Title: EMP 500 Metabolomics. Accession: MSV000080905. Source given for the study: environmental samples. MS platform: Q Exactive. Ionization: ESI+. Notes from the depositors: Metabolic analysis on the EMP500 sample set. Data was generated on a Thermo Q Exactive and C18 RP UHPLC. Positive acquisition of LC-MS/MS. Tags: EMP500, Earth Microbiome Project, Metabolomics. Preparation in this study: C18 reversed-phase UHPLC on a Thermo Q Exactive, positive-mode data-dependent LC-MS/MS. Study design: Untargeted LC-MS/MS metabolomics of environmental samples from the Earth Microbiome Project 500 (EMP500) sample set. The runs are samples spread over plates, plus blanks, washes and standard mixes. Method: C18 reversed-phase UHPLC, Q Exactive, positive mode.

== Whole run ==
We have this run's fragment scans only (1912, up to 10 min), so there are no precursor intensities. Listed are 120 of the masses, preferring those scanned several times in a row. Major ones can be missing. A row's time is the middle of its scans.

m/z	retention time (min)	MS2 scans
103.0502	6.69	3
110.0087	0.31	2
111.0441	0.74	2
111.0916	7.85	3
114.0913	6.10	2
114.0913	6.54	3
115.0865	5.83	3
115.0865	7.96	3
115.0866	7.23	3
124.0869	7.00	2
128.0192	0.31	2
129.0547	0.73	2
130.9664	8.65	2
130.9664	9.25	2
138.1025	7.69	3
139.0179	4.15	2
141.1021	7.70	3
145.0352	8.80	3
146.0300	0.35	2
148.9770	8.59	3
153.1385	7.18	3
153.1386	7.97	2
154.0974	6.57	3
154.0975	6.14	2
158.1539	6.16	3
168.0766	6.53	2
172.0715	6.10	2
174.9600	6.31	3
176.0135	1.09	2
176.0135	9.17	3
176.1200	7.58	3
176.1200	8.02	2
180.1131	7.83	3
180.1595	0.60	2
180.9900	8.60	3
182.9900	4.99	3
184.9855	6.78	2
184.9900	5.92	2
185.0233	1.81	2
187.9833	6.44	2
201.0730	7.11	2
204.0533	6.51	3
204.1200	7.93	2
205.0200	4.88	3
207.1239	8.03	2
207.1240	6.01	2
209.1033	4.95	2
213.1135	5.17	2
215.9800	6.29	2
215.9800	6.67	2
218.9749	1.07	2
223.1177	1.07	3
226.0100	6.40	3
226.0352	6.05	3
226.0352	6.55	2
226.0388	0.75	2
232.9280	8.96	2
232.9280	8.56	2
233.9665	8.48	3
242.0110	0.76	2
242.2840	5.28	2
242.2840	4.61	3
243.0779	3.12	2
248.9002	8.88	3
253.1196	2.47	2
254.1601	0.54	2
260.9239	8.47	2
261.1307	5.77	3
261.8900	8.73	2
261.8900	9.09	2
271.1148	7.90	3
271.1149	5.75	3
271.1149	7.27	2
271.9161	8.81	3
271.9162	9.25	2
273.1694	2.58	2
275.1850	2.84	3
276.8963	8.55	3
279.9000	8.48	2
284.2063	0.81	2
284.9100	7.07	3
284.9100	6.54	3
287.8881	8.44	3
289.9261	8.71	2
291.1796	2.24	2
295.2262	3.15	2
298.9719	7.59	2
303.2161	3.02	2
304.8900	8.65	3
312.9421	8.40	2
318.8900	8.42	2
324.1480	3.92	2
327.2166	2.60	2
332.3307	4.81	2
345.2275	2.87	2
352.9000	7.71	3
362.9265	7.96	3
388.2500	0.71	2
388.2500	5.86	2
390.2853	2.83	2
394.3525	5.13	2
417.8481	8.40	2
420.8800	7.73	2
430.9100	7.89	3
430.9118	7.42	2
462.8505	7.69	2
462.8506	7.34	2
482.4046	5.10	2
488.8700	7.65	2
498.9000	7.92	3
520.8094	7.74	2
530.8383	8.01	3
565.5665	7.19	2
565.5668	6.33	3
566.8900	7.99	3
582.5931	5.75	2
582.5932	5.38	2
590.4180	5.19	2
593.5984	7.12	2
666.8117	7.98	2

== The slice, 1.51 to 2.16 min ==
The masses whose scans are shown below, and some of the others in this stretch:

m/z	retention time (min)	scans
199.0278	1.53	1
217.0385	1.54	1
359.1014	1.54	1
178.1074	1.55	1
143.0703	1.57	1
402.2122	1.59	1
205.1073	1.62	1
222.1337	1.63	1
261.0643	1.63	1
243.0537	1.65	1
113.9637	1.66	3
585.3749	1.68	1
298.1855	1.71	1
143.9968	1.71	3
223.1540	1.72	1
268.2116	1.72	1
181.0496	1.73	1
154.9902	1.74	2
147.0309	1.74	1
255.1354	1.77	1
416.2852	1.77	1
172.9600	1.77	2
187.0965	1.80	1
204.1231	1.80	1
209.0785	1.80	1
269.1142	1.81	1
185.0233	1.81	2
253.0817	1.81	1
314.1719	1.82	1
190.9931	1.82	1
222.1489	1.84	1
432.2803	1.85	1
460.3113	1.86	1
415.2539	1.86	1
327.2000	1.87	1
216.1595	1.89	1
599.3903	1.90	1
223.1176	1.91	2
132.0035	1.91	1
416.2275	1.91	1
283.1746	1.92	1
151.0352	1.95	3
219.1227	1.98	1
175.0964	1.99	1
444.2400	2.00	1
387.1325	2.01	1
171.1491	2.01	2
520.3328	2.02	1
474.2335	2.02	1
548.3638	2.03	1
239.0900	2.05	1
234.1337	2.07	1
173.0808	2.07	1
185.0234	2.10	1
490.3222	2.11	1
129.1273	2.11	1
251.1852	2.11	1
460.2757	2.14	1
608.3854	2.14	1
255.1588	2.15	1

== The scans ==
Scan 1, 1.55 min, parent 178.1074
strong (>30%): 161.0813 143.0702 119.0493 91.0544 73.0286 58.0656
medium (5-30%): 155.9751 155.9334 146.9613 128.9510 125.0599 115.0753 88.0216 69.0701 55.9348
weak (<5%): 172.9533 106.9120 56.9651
Ion formula C7H16NO4+; adduct and structure open.
Assigned peaks:
- 161.0813 C7H13O4+ (loss of NH3)
- 143.0702 C7H11O3+ (loss of H2O + NH3)
- 125.0599 C7H9O2+ (loss of 2 H2O + NH3)
- 115.0753 C6H11O2+ (loss of CH5NO2)
- 73.0286 C3H5O2+
- 69.0701 C5H9+
- 58.0656 C3H8N+

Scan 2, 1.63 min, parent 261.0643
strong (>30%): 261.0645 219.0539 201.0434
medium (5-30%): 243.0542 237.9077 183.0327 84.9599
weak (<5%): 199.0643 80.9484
Neutral losses: H2O to 243.0542, C2H2O to 219.0539, C2H4O2 to 201.0434. Tentative formulas, best first: C9H14N2O5P+, score 0.17; C10H14ClN2O4+, score 0.11. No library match.

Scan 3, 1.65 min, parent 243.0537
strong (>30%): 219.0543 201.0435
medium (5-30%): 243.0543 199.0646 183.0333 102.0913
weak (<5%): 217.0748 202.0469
Neutral losses: C2H2O to 201.0435, C2H4O2 to 183.0333. No formula scored well. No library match.

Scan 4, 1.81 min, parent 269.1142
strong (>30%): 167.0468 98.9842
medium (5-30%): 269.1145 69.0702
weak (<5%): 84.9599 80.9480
Ion formula C15H18NaO3+; adduct and structure open. This ion alone may not settle the call.
Assigned peaks:
- 269.1145 precursor
- 167.0468 C10H8NaO+
- 69.0702 C5H9+

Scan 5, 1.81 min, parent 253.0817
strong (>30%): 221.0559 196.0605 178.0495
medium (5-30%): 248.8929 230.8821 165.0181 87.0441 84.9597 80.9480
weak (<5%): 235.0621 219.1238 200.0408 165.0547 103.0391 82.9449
C11H13N2O5+; most likely C11H12N2O5 as [M+H]+. No structure assigned.
Assigned peaks:
- 221.0559 C10H9N2O4+ (loss of CH4O)
- 196.0605 C9H10NO4+ (loss of C2H3NO)
- 178.0495 C9H8NO3+ (loss of C2H5NO2)
- 165.0181 C8H5O4+ (loss of C3H8N2O)
- 87.0441 C4H7O2+

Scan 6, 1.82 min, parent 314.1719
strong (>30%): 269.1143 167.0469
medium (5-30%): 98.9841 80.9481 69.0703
Neutral losses: C2H7N to 269.1143. Low-mass fragments fit 69.0703 C5H9+. No formula scored well. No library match.

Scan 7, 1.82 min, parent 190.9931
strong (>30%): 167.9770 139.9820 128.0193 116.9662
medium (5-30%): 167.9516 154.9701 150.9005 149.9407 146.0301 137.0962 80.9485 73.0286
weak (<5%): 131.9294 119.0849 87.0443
Reads as inorganic or metal-containing ion.

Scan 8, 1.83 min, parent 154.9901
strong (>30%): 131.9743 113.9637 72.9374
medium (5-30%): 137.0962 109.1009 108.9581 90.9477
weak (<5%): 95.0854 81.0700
Reads as inorganic or metal-containing ion.

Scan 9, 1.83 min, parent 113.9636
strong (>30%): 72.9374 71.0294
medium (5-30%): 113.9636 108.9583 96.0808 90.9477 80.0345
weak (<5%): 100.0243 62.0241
Reads as iron adduct ion (FeC2H4NO+). This scan alone may not settle the call.

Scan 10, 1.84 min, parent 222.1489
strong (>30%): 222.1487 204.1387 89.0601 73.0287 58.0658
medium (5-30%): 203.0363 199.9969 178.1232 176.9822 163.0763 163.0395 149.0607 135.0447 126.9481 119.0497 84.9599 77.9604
Ion formula C13H20NO2+; adduct and structure open. This scan alone may not settle the call.
Assigned peaks:
- 222.1487 precursor
- 204.1387 C13H18NO+ (loss of H2O)
- 178.1232 C11H16NO+ (loss of C2H4O)
- 163.0763 C10H11O2+ (loss of C3H9N)
- 149.0607 C9H9O2+ (loss of C4H11N)
- 135.0447 C8H7O2+ (loss of C5H13N)
- 119.0497 C8H7O+
- 73.0287 C3H5O2+

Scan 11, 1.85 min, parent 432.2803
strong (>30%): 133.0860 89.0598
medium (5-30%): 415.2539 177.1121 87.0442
Likely Nonaethylene glycol, OCCOCCOCCOCCOCCOCCOCCOCCOCCO (C18H38O10, [M+NH4]+). Likely class: Organooxygen compounds.
Assigned peaks:
- 415.2539 C18H39O10+ (loss of NH3)
- 177.1121 C8H17O4+ (*CCOCCOCCOCCO)
- 133.0860 C6H13O3+ (*CCOCCOCCO)
- 89.0598 C4H9O2+ (*CCOCCO)
- 87.0442 C4H7O2+
Possible structures for C18H38O10 [M+NH4]+ (probability):
- Nonaethylene glycol, OCCOCCOCCOCCOCCOCCOCCOCCOCCO (88%)
- not listed (12%)

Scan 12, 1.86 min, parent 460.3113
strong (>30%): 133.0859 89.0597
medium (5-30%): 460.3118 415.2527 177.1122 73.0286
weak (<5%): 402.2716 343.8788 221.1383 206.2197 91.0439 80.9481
Tentatively PEG-10EO, CCOCCOCCOCCOCCOCCOCCOCCOCCOCCO (C20H42O10, [M+NH4]+). Likely class: Organooxygen compounds.
Assigned peaks:
- 460.3118 precursor
- 415.2527 C18H39O10+ (loss of C2H7N)
- 221.1383 C10H21O5+
- 177.1122 C8H17O4+
- 133.0859 C6H13O3+
- 89.0597 C4H9O2+
- 73.0286 C3H5O2+
Possible structures for C20H42O10 [M+NH4]+ (probability):
- PEG-10EO, CCOCCOCCOCCOCCOCCOCCOCCOCCOCCO (53%)
- not listed (47%)

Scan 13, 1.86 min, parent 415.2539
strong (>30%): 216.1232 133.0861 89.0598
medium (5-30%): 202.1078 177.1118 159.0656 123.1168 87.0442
Comes out with scan 11, and together they fit one molecule, C18H38O10, as [M+NH4]+ there and [M+H]+ here. Likely Nonaethylene glycol, OCCOCCOCCOCCOCCOCCOCCOCCOCCO (C18H38O10, [M+H]+). Likely class: Organooxygen compounds.
Assigned peaks:
- 177.1118 C8H17O4+ (*CCOCCOCCOCCO)
- 159.0656 C7H11O4+
- 133.0861 C6H13O3+ (*CCOCCOCCO)
- 123.1168 C9H15+
- 89.0598 C4H9O2+ (*CCOCCO)
- 87.0442 C4H7O2+
Possible structures for C18H38O10 [M+H]+ (probability):
- Nonaethylene glycol, OCCOCCOCCOCCOCCOCCOCCOCCOCCO (86%)
- not listed (14%)

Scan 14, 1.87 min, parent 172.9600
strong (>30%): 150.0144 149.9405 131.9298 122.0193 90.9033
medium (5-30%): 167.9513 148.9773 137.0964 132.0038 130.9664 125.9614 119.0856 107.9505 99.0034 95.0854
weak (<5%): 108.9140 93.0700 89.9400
Reads as inorganic or metal-containing ion.

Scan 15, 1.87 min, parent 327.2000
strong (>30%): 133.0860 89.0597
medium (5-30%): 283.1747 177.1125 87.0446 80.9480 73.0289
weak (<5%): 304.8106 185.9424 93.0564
Likely heptaethylene glycol, OCCOCCOCCOCCOCCOCCOCCO (C14H30O8, [M+H]+). Likely class: Organooxygen compounds.
Assigned peaks:
- 283.1747 C12H27O7+ (loss of C2H4O)
- 177.1125 C8H17O4+ (*CCOCCOCCOCCO)
- 133.0860 C6H13O3+ (*CCOCCOCCO)
- 89.0597 C4H9O2+ (*CCOCCO)
- 87.0446 C4H7O2+
- 73.0289 C3H5O2+
Possible structures for C14H30O8 [M+H]+ (probability):
- heptaethylene glycol, OCCOCCOCCOCCOCCOCCOCCO (74%)
- not listed (26%)

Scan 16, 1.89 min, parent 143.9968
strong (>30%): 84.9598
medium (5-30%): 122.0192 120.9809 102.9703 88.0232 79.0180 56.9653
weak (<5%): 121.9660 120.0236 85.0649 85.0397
Reads as inorganic or metal-containing ion. This scan alone may not settle the call.

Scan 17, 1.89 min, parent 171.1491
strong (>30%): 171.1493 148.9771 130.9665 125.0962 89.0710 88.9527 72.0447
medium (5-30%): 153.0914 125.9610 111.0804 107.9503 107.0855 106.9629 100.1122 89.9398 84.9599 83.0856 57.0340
C9H19N2O+; most likely C9H18N2O as [M+H]+. No structure assigned. Some main peaks are unassigned, so the spectrum may be mixed.

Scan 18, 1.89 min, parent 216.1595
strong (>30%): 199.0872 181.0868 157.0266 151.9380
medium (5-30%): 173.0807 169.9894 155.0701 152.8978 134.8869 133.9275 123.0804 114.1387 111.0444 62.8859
Ion formula probably C11H22NO3+. Some main peaks are unassigned, so the spectrum may be mixed.

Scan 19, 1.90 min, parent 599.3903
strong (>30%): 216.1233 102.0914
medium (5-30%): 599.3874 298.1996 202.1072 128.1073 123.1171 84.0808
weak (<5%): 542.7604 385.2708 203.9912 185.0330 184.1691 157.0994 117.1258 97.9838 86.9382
Low-mass fragments fit 128.1073 C7H14NO+, 123.1171 C9H15+, 84.0808 C5H10N+. No formula scored well. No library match.

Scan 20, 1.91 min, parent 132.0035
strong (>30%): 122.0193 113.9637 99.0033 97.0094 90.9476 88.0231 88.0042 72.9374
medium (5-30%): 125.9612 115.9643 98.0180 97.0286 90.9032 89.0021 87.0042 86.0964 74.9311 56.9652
No formula scored well. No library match.

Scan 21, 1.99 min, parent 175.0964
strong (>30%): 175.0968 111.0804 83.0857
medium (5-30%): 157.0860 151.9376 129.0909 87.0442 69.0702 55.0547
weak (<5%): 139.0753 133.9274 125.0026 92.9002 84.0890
C8H14O4, seen as [M+H]+. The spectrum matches Suberic acid, O=C(O)CCCCCCC(=O)O (MSI level 2). Belongs to Lipids and lipid-like molecules > Fatty Acyls.
Assigned peaks:
- 175.0968 precursor
- 157.0860 C8H13O3+ (loss of H2O)
- 139.0753 C8H11O2+ (loss of 2 H2O)
- 129.0909 C7H13O2+ (loss of CH2O2)
- 111.0804 C7H11O+ (loss of CH2O2 + H2O)
- 83.0857 C6H11+ (loss of C2H4O4)
- 69.0702 C5H9+
- 55.0547 C4H7+

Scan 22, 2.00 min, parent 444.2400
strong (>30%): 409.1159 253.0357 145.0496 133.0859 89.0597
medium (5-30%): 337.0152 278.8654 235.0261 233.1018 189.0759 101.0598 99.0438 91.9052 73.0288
Low-mass fragments fit 101.0598 C5H9O2+, 89.0597 C4H9O2+, 73.0288 C3H5O2+. Tentative formulas, best first: C25H34NO6+, score 0.11. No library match.

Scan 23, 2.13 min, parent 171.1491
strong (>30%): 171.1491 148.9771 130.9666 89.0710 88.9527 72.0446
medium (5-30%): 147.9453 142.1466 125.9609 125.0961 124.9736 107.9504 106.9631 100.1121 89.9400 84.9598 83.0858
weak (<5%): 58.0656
C9H19N2O+; most likely C9H18N2O as [M+H]+. No structure assigned. Some main peaks are unassigned, so the spectrum may be mixed.

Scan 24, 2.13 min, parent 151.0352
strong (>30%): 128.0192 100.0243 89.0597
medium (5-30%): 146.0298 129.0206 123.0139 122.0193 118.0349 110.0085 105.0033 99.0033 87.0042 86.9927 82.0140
Reads as magnesium adduct ion (MgC5H7N2O2+).

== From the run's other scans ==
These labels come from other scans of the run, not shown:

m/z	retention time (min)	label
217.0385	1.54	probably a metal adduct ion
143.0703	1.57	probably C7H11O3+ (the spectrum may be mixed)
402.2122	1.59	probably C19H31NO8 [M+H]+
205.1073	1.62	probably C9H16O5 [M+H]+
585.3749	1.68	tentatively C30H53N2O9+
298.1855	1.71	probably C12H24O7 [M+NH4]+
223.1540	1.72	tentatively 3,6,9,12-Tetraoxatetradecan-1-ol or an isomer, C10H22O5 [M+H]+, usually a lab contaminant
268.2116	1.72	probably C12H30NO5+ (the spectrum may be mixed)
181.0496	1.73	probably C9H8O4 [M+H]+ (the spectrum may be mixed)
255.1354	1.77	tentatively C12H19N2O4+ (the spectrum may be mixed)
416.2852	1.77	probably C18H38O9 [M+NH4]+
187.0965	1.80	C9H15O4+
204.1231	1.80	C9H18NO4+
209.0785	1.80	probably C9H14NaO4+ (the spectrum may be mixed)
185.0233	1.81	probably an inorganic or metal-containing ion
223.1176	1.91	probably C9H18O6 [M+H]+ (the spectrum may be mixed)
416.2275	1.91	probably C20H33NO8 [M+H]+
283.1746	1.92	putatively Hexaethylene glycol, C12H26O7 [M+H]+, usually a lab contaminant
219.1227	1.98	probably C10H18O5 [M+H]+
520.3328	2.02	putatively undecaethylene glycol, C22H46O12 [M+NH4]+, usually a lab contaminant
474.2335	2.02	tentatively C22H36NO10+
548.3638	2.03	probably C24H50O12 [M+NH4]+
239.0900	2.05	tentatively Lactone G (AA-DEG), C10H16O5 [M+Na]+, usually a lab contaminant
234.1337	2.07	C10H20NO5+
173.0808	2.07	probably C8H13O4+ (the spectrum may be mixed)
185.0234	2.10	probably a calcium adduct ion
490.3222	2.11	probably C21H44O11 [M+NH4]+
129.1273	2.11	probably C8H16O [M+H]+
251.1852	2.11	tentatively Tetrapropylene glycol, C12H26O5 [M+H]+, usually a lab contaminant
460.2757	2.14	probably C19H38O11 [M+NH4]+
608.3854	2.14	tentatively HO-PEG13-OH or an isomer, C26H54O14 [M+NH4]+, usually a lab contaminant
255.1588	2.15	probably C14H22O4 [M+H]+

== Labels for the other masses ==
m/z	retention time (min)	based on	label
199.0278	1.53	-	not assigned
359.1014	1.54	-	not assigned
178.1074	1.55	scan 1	C7H16NO4+
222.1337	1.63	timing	probably [M+NH4]+ of the molecule that gives 205.1073 (C9H16O5)
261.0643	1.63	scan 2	not assigned
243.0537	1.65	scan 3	not assigned
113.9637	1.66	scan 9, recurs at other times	probably an iron adduct ion (perhaps background, or a peak's tail)
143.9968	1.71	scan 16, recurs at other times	probably an inorganic or metal-containing ion (perhaps background, or a peak's tail)
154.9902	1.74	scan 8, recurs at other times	probably an inorganic or metal-containing ion (perhaps background, or a peak's tail)
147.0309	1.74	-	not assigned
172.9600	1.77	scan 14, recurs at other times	probably an inorganic or metal-containing ion (perhaps background, or a peak's tail)
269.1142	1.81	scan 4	probably C15H18NaO3+
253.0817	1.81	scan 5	probably C11H12N2O5 [M+H]+
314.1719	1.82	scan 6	not assigned
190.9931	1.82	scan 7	probably an inorganic or metal-containing ion
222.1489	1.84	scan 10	probably C13H20NO2+
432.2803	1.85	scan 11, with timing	probably [M+NH4]+ of the molecule that gives 415.2539 (likely Nonaethylene glycol), usually a lab contaminant
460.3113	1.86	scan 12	tentatively PEG-10EO, C20H42O10 [M+NH4]+, usually a lab contaminant
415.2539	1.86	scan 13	likely Nonaethylene glycol, C18H38O10 [M+H]+, usually a lab contaminant
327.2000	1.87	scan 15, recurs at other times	likely heptaethylene glycol, C14H30O8 [M+H]+, usually a lab contaminant (perhaps background, or a peak's tail)
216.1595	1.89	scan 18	tentatively C11H22NO3+ (the spectrum may be mixed)
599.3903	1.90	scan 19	not assigned
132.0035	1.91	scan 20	not assigned
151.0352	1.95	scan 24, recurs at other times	probably a magnesium adduct ion (perhaps background, or a peak's tail)
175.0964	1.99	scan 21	putatively Suberic acid, C8H14O4 [M+H]+
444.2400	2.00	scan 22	not assigned
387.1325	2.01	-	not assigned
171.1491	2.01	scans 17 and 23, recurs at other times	probably C9H18N2O [M+H]+ (the spectrum may be mixed) (perhaps background, or a peak's tail)

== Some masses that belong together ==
- At 1.62 min, 2 masses probably come from one molecule, C9H16O5: 205.1073 [M+H]+ and 222.1337 [M+NH4]+.
- At 1.86 min, 2 masses probably come from one molecule, likely Nonaethylene glycol (C18H38O10), usually a lab contaminant: 415.2539 [M+H]+ and 432.2803 [M+NH4]+.